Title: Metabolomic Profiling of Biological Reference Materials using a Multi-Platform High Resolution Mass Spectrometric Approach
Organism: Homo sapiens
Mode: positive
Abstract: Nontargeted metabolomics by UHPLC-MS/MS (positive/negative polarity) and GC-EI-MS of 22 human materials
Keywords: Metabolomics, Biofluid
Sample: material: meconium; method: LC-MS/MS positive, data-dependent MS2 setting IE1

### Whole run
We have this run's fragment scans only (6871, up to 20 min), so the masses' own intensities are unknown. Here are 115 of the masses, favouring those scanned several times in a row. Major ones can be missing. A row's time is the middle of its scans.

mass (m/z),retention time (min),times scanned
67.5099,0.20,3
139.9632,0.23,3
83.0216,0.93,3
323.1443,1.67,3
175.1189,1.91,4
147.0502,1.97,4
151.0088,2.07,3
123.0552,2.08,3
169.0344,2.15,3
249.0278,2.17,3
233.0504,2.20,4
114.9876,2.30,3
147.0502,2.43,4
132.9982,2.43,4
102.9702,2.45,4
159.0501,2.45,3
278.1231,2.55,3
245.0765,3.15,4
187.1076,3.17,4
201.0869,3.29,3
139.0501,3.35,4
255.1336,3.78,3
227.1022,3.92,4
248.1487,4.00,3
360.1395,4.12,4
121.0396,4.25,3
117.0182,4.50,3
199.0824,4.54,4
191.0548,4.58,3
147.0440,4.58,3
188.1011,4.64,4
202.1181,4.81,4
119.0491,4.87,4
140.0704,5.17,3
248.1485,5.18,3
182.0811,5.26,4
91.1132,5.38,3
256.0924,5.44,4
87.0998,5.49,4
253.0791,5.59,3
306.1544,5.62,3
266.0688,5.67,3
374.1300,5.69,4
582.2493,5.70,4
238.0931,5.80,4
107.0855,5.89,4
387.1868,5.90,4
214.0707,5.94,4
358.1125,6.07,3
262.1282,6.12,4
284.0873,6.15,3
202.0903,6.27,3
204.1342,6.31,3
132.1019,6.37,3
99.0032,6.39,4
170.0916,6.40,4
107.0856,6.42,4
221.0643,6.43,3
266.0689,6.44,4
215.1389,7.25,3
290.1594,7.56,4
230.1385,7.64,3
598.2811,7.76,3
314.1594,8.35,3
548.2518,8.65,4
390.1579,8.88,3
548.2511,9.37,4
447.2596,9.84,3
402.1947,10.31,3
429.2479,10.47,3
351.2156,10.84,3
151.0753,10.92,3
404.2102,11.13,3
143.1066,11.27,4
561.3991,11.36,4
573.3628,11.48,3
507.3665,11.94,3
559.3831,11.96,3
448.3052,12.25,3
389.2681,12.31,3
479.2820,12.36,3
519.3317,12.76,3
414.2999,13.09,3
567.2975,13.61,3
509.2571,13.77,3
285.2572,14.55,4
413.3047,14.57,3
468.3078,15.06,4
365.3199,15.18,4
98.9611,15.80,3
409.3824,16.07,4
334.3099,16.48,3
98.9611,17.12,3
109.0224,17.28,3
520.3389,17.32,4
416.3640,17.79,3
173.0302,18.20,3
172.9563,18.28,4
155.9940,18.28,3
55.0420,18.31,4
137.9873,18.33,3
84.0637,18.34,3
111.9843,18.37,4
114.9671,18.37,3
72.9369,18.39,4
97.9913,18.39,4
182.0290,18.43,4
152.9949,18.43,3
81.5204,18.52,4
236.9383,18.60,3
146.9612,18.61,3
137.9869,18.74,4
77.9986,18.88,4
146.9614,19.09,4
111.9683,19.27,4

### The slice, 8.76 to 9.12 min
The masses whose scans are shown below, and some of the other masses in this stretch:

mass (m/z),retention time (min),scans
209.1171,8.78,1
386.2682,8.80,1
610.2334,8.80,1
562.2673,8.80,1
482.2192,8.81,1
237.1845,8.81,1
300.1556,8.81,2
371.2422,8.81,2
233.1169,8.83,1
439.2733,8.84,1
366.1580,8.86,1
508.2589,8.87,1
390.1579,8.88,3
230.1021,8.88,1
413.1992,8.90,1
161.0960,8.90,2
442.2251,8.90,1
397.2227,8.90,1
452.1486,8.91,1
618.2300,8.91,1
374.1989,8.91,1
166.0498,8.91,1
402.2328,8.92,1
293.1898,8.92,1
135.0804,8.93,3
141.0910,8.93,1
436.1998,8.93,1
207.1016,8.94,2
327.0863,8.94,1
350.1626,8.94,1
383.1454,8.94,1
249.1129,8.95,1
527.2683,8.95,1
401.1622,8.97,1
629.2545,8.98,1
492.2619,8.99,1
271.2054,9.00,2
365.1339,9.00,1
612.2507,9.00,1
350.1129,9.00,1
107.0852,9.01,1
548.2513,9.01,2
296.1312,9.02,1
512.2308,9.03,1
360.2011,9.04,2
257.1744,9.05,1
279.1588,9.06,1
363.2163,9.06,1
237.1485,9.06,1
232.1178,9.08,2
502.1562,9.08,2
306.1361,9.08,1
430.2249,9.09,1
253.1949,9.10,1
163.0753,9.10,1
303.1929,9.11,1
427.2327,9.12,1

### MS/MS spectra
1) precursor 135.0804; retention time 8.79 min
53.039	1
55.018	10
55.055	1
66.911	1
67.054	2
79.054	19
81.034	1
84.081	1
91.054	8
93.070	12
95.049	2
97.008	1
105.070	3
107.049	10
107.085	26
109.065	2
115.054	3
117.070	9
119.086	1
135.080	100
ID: Composition C9H11O+; not identified further.
Assigned peaks:
- 55.018 C3H3O+ loss of C6H8
- 55.055 C4H7+ loss of C5H4O
- 67.054 C5H7+ loss of C4H4O
- 79.054 C6H7+ loss of C3H4O
- 81.034 C5H5O+ loss of C4H6
- 91.054 C7H7+ loss of C2H4O
- 93.070 C7H9+ loss of C2H2O
- 95.049 C6H7O+ loss of C3H4
- 105.070 C8H9+ loss of CH2O
- 107.049 C7H7O+ loss of C2H4
- 107.085 C8H11+ loss of CO
- 109.065 C7H9O+ loss of C2H2
- 117.070 C9H9+ loss of H2O
- 135.080 C9H11O+ precursor

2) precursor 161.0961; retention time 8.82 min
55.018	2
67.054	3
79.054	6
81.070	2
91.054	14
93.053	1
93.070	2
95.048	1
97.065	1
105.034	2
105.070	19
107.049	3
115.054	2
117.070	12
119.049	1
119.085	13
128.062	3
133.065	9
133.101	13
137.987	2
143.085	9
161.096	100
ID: Composition C11H13O+; not identified further.
Assigned peaks:
- 55.018 C3H3O+
- 67.054 C5H7+ loss of C6H6O
- 79.054 C6H7+ loss of C5H6O
- 81.070 C6H9+ loss of C5H4O
- 91.054 C7H7+ loss of C4H6O
- 93.070 C7H9+ loss of C4H4O
- 95.048 C6H7O+ loss of C5H6
- 97.065 C6H9O+ loss of C5H4
- 105.034 C7H5O+ loss of C4H8
- 105.070 C8H9+ loss of C3H4O
- 107.049 C7H7O+ loss of C4H6
- 115.054 C9H7+ loss of C2H6O
- 117.070 C9H9+ loss of C2H4O
- 119.049 C8H7O+ loss of C3H6
- 119.085 C9H11+ loss of C2H2O
- 128.062 C10H8+•
- 133.065 C9H9O+ loss of C2H4
- 133.101 C10H13+ loss of CO
- 143.085 C11H11+ loss of H2O
- 161.096 C11H13O+ precursor

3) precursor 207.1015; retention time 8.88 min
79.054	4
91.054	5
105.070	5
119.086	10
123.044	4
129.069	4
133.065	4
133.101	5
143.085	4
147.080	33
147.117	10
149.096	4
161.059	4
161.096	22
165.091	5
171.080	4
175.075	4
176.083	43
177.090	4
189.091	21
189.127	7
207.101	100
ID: Composition C12H15O3+; not identified further.
Assigned peaks:
- 79.054 C6H7+
- 91.054 C7H7+
- 105.070 C8H9+
- 119.086 C9H11+ loss of C3H4O3
- 123.044 C7H7O2+ loss of C5H8O
- 129.069 C10H9+ loss of C2H6O3
- 133.065 C9H9O+ loss of C3H6O2
- 133.101 C10H13+ loss of C2H2O3
- 143.085 C11H11+ loss of CH2O2 + H2O
- 147.080 C10H11O+ loss of C2H4O2
- 149.096 C10H13O+ loss of C2H2O2
- 161.059 C10H9O2+ loss of C2H6O
- 161.096 C11H13O+ loss of CH2O2
- 165.091 C10H13O2+ loss of C2H2O
- 171.080 C12H11O+ loss of 2 H2O
- 175.075 C11H11O2+ loss of CH4O
- 176.083 C11H12O2+•
- 177.090 C11H13O2+ loss of CH2O
- 189.091 C12H13O2+ loss of H2O
- 207.101 C12H15O3+ precursor

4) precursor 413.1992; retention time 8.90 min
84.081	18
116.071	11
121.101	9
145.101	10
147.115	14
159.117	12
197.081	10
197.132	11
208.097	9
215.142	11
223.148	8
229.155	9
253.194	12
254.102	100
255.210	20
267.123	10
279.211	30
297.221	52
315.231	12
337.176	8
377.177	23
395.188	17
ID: Neutral losses: H2O to 395.188. Low-mass fragments fit 159.117 C12H15+, 145.101 C11H13+, 121.101 C9H13+, 116.071 C5H10NO2+, 84.081 C5H10N+.

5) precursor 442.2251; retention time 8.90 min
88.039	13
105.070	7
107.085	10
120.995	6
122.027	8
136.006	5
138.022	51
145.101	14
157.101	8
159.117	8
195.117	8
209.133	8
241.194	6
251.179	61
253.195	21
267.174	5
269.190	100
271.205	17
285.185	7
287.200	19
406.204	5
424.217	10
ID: Best ion formula, uncertain: C22H36NO6S+. Class: Prenol lipids.
Assigned peaks:
- 88.039 C3H6NO2+
- 105.070 C8H9+
- 107.085 C8H11+
- 120.995 C3H5O3S+
- 122.027 C3H8NO2S+
- 136.006 C3H6NO3S+
- 138.022 C3H8NO3S+
- 145.101 C11H13+
- 157.101 C12H13+
- 159.117 C12H15+
- 195.117 C15H15+
- 209.133 C16H17+
- 251.179 C19H23+
- 253.195 C19H25+
- 267.174 C19H23O+
- 269.190 C19H25O+
- 271.205 C19H27O+
- 285.185 C19H25O2+
- 287.200 C19H27O2+
- 406.204 C22H32NO4S+ loss of 2 H2O

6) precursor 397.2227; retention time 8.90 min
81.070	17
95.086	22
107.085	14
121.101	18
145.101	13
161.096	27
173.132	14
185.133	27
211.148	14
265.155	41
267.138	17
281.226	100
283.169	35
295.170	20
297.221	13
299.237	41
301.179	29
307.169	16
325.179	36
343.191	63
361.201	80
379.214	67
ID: Neutral losses: 2 H2O to 361.201, 3 H2O to 343.191. Low-mass fragments fit 173.132 C13H17+, 145.101 C11H13+, 121.101 C9H13+, 107.085 C8H11+, 95.086 C7H11+, 81.070 C6H9+.

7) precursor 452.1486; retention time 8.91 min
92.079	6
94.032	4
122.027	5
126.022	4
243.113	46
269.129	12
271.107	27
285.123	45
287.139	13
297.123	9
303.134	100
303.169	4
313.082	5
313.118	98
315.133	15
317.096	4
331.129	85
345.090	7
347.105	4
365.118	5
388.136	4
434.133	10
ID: Best ion formula, uncertain: C20H26N3O7S+.
Assigned peaks:
- 122.027 C3H8NO2S+
- 243.113 C14H15N2O2+
- 269.129 C16H17N2O2+
- 271.107 C15H15N2O3+
- 285.123 C16H17N2O3+
- 287.139 C16H19N2O3+
- 297.123 C17H17N2O3+
- 303.134 C16H19N2O4+
- 313.082 C16H13N2O5+
- 313.118 C17H17N2O4+
- 315.133 C17H19N2O4+
- 331.129 C17H19N2O5+
- 345.090 C17H17N2O4S+
- 347.105 C17H19N2O4S+

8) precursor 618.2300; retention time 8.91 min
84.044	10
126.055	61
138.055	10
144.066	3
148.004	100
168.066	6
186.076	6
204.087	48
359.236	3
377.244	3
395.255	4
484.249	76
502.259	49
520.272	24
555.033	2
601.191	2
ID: Low-mass fragments fit 168.066 C8H10NO3+, 138.055 C7H8NO2+, 126.055 C6H8NO2+, 84.044 C4H6NO+.

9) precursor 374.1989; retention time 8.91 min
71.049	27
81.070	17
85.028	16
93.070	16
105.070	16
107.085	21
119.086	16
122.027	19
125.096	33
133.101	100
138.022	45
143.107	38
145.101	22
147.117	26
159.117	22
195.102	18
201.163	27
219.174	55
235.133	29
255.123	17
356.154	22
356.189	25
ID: Formula C18H31NO5S ([M+H]+), rings plus double bonds: 4. No structure assigned.
Assigned peaks:
- 71.049 C4H7O+
- 81.070 C6H9+
- 85.028 C4H5O2+
- 93.070 C7H9+
- 105.070 C8H9+
- 107.085 C8H11+
- 119.086 C9H11+
- 122.027 C3H8NO2S+
- 125.096 C8H13O+
- 133.101 C10H13+
- 138.022 C3H8NO3S+
- 143.107 C8H15O2+
- 145.101 C11H13+
- 147.117 C11H15+
- 159.117 C12H15+
- 195.102 C11H15O3+
- 201.163 C15H21+
- 219.174 C15H23O+
- 235.133 C14H19O3+
- 255.123 C13H19O5+
- 356.189 C18H30NO4S+ loss of H2O

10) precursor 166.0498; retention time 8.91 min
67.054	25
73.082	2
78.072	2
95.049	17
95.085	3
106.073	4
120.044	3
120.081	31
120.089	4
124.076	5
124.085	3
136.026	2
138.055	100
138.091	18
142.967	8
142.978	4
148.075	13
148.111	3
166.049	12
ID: Composition C8H8NO3+; not identified further. This scan alone may not settle the call.
Assigned peaks:
- 67.054 C5H7+ loss of C3HNO3
- 95.049 C6H7O+ loss of C2HNO2
- 138.055 C7H8NO2+ loss of CO
- 166.049 C8H8NO3+ precursor

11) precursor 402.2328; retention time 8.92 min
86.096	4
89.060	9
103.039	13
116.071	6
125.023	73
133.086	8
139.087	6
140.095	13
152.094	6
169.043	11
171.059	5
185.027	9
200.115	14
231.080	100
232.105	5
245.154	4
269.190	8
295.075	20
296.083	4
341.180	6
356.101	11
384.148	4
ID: Low-mass fragments fit 139.087 C7H11N2O+, 133.086 C6H13O3+, 125.023 C6H5O3+, 116.071 C5H10NO2+, 103.039 C4H7O3+, 89.060 C4H9O2+.

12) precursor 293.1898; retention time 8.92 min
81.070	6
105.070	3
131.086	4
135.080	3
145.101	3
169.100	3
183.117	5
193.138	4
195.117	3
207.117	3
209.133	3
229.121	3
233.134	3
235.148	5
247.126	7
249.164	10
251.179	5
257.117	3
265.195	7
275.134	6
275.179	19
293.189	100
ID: Composition C21H25O+; not identified further.
Possible structures for C21H28O3 [M+H-2H2O]+ (probability):
- CC(=O)C1(O)CCC2C3C=CC4=CC(O)C=CC4(C)C3CCC21C: 11%
- something else: 89%
Assigned peaks:
- 81.070 C6H9+
- 105.070 C8H9+
- 131.086 C10H11+
- 135.080 C9H11O+
- 145.101 C11H13+
- 169.100 C13H13+
- 183.117 C14H15+
- 195.117 C15H15+ loss of C6H10O
- 207.117 C16H15+ loss of C5H10O
- 209.133 C16H17+ loss of C5H8O
- 235.148 C18H19+ loss of C3H6O
- 249.164 C19H21+ loss of C2H4O
- 251.179 C19H23+ loss of C2H2O
- 265.195 C20H25+ loss of CO
- 275.179 C21H23+ loss of H2O
- 293.189 C21H25O+ precursor

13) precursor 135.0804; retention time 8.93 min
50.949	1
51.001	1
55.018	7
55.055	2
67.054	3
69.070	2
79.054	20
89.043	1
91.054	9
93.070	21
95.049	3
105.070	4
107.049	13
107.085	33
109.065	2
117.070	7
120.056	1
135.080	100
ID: Composition C9H11O+; not identified further.
Assigned peaks:
- 55.018 C3H3O+ loss of C6H8
- 55.055 C4H7+ loss of C5H4O
- 67.054 C5H7+ loss of C4H4O
- 69.070 C5H9+ loss of C4H2O
- 79.054 C6H7+ loss of C3H4O
- 91.054 C7H7+ loss of C2H4O
- 93.070 C7H9+ loss of C2H2O
- 95.049 C6H7O+ loss of C3H4
- 105.070 C8H9+ loss of CH2O
- 107.049 C7H7O+ loss of C2H4
- 107.085 C8H11+ loss of CO
- 109.065 C7H9O+ loss of C2H2
- 117.070 C9H9+ loss of H2O
- 135.080 C9H11O+ precursor

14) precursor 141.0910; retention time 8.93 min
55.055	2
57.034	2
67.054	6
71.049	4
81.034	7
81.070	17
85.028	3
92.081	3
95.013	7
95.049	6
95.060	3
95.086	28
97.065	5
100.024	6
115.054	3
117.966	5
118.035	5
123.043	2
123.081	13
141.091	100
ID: Composition C8H13O2+; not identified further.
Assigned peaks:
- 55.055 C4H7+ loss of C4H6O2
- 57.034 C3H5O+ loss of C5H8O
- 67.054 C5H7+ loss of C3H6O2
- 71.049 C4H7O+ loss of C4H6O
- 81.034 C5H5O+ loss of C3H8O
- 81.070 C6H9+ loss of C2H4O2
- 85.028 C4H5O2+ loss of C4H8
- 95.049 C6H7O+ loss of C2H6O
- 95.086 C7H11+ loss of CH2O2
- 97.065 C6H9O+ loss of C2H4O
- 123.081 C8H11O+ loss of H2O
- 141.091 C8H13O2+ precursor

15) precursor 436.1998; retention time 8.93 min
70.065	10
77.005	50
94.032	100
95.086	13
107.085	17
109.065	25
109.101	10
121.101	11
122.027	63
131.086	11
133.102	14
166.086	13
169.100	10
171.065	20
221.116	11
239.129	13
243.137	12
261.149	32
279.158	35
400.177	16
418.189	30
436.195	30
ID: Best ion formula, uncertain: C19H34NO8S+.
Assigned peaks:
- 70.065 C4H8N+
- 77.005 C2H5OS+
- 94.032 C2H8NOS+
- 95.086 C7H11+
- 107.085 C8H11+
- 109.065 C7H9O+
- 109.101 C8H13+
- 121.101 C9H13+
- 122.027 C3H8NO2S+
- 131.086 C10H11+
- 133.102 C10H13+
- 166.086 C9H12NO2+
- 171.065 C8H11O4+
- 221.116 C13H17O3+
- 239.129 C13H19O4+
- 261.149 C16H21O3+
- 418.189 C19H32NO7S+ loss of H2O
- 436.195 C19H34NO8S+ precursor

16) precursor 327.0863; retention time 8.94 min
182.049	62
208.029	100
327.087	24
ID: Best ion formula, uncertain: C11H15N6O4S+.
Possible structures for C11H14N6O4S [M+H]+ (probability):
- CSc1nc(NC(=O)NC(C(=O)O)C(C)O)c2[nH]cnc2n1: 22%
- something else: 78%
Assigned peaks:
- 182.049 C6H8N5S+
- 208.029 C7H6N5OS+
- 327.087 C11H15N6O4S+ precursor

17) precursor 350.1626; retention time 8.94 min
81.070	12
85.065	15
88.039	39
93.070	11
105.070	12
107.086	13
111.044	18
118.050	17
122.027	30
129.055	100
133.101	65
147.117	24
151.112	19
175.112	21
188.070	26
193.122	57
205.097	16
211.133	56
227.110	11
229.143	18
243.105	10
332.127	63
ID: Low-mass fragments fit 151.112 C10H15O+, 147.117 C11H15+, 133.101 C10H13+, 129.055 C6H9O3+, 118.050 C4H8NO3+, 111.044 C6H7O2+, 107.086 C8H11+, 105.070 C8H9+, 93.070 C7H9+, 88.039 C3H6NO2+, 85.065 C5H9O+, 81.070 C6H9+.

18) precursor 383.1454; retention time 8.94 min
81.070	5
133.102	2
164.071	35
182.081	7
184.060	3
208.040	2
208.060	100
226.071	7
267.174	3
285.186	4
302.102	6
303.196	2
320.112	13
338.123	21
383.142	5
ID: Best ion formula, uncertain: C17H23N2O8+.
Assigned peaks:
- 81.070 C6H9+
- 164.071 C9H10NO2+
- 182.081 C9H12NO3+
- 208.060 C10H10NO4+
- 226.071 C10H12NO5+
- 302.102 C16H16NO5+
- 320.112 C16H18NO6+ loss of CH5NO2
- 338.123 C16H20NO7+ loss of CH3NO
- 383.142 C17H23N2O8+ precursor

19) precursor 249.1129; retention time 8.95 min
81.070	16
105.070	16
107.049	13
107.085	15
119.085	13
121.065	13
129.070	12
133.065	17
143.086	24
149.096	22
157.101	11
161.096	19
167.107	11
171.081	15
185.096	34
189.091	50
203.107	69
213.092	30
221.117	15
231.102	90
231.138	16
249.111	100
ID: The ion is best explained as C14H17O4+.
Assigned peaks:
- 81.070 C6H9+
- 105.070 C8H9+
- 107.049 C7H7O+
- 107.085 C8H11+
- 119.085 C9H11+
- 121.065 C8H9O+
- 129.070 C10H9+
- 133.065 C9H9O+
- 143.086 C11H11+
- 149.096 C10H13O+
- 157.101 C12H13+ loss of C2H4O4
- 161.096 C11H13O+ loss of C3H4O3
- 167.107 C10H15O2+ loss of C4H2O2
- 171.081 C12H11O+ loss of C2H6O3
- 185.096 C13H13O+ loss of CH2O2 + H2O
- 189.091 C12H13O2+ loss of C2H4O2
- 203.107 C13H15O2+ loss of CH2O2
- 213.092 C14H13O2+ loss of 2 H2O
- 221.117 C13H17O3+ loss of CO
- 231.102 C14H15O3+ loss of H2O
- 249.111 C14H17O4+ precursor

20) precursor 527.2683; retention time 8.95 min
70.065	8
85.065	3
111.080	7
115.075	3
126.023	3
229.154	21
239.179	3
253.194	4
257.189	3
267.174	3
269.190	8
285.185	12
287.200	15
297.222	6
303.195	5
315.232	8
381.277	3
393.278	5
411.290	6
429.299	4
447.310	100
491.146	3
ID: Low-mass fragments fit 111.080 C7H11O+, 70.065 C4H8N+. Tentative formulas, best first: C28H39N4O4S+ 0.19.

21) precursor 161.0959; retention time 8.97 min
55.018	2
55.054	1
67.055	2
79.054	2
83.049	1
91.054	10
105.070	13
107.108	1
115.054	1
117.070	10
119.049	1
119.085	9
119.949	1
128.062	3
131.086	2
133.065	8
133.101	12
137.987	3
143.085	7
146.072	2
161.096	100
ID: Composition C11H13O+; not identified further.
Assigned peaks:
- 55.018 C3H3O+
- 55.054 C4H7+
- 67.055 C5H7+ loss of C6H6O
- 79.054 C6H7+ loss of C5H6O
- 83.049 C5H7O+ loss of C6H6
- 91.054 C7H7+ loss of C4H6O
- 105.070 C8H9+ loss of C3H4O
- 115.054 C9H7+ loss of C2H6O
- 117.070 C9H9+ loss of C2H4O
- 119.049 C8H7O+ loss of C3H6
- 119.085 C9H11+ loss of C2H2O
- 128.062 C10H8+•
- 131.086 C10H11+ loss of CH2O
- 133.065 C9H9O+ loss of C2H4
- 133.101 C10H13+ loss of CO
- 143.085 C11H11+ loss of H2O
- 146.072 C10H10O+•
- 161.096 C11H13O+ precursor

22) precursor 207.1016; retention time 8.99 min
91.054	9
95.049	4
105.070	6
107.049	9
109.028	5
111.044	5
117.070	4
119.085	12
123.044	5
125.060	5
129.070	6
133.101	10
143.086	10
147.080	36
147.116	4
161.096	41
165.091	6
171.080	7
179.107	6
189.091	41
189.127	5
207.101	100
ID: Composition C12H15O3+; not identified further.
Assigned peaks:
- 91.054 C7H7+
- 95.049 C6H7O+
- 105.070 C8H9+
- 107.049 C7H7O+
- 109.028 C6H5O2+ loss of C6H10O
- 111.044 C6H7O2+ loss of C6H8O
- 117.070 C9H9+ loss of C3H6O3
- 119.085 C9H11+ loss of C3H4O3
- 123.044 C7H7O2+ loss of C5H8O
- 125.060 C7H9O2+ loss of C5H6O
- 129.070 C10H9+ loss of C2H6O3
- 133.101 C10H13+ loss of C2H2O3
- 143.086 C11H11+ loss of CH2O2 + H2O
- 147.080 C10H11O+ loss of C2H4O2
- 161.096 C11H13O+ loss of CH2O2
- 165.091 C10H13O2+ loss of C2H2O
- 171.080 C12H11O+ loss of 2 H2O
- 179.107 C11H15O2+ loss of CO
- 189.091 C12H13O2+ loss of H2O
- 207.101 C12H15O3+ precursor

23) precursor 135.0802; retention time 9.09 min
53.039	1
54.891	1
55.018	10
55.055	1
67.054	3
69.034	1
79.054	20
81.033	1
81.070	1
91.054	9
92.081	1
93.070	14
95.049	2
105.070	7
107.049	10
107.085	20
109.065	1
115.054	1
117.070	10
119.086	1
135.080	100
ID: Composition C9H11O+; not identified further.
Assigned peaks:
- 53.039 C4H5+ loss of C5H6O
- 55.018 C3H3O+ loss of C6H8
- 55.055 C4H7+ loss of C5H4O
- 67.054 C5H7+ loss of C4H4O
- 69.034 C4H5O+ loss of C5H6
- 79.054 C6H7+ loss of C3H4O
- 81.033 C5H5O+ loss of C4H6
- 81.070 C6H9+ loss of C3H2O
- 91.054 C7H7+ loss of C2H4O
- 93.070 C7H9+ loss of C2H2O
- 95.049 C6H7O+ loss of C3H4
- 105.070 C8H9+ loss of CH2O
- 107.049 C7H7O+ loss of C2H4
- 107.085 C8H11+ loss of CO
- 109.065 C7H9O+ loss of C2H2
- 117.070 C9H9+ loss of H2O
- 135.080 C9H11O+ precursor

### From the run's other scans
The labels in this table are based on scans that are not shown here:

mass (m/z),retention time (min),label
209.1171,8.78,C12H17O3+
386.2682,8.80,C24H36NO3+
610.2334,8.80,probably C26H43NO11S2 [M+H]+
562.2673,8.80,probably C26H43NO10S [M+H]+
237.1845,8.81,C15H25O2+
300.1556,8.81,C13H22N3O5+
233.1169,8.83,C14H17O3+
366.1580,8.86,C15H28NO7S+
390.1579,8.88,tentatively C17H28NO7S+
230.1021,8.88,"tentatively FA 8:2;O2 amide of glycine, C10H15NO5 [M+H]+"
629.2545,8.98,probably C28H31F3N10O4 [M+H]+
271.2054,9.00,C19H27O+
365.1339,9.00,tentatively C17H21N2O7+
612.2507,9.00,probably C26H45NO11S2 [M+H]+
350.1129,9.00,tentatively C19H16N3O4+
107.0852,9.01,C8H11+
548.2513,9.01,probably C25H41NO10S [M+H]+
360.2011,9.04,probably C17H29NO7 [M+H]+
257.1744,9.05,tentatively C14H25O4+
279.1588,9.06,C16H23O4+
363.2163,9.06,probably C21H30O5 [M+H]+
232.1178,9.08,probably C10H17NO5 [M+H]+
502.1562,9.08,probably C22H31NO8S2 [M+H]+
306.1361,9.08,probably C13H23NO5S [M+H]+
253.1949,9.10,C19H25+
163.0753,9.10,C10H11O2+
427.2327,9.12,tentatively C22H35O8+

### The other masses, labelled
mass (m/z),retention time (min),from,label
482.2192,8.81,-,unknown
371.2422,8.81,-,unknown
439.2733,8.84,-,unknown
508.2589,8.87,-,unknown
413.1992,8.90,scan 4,unknown
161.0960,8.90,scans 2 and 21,C11H13O+
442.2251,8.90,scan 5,tentatively C22H36NO6S+
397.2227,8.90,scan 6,unknown
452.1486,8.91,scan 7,tentatively C20H26N3O7S+
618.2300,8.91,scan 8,unknown
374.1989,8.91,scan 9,probably C18H31NO5S [M+H]+
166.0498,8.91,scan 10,probably C8H8NO3+
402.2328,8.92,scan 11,unknown
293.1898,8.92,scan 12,C21H25O+
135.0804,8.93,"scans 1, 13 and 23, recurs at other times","C9H11O+ (perhaps background, or a peak's tail)"
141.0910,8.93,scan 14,C8H13O2+
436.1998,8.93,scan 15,tentatively C19H34NO8S+
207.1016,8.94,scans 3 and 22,C12H15O3+
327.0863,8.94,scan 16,tentatively C11H15N6O4S+
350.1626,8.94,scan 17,unknown
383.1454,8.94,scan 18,tentatively C17H23N2O8+
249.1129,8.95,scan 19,C14H17O4+
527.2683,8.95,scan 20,unknown
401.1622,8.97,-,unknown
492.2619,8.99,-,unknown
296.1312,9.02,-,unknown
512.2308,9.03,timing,probably [M+H-2H2O]+ of the molecule that gives 548.2513 (C25H41NO10S)
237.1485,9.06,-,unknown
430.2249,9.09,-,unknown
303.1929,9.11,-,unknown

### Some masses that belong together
- At 9.01 min, 2 masses probably come from one molecule, C25H41NO10S: 548.2513 [M+H]+ and 512.2308 [M+H-2H2O]+.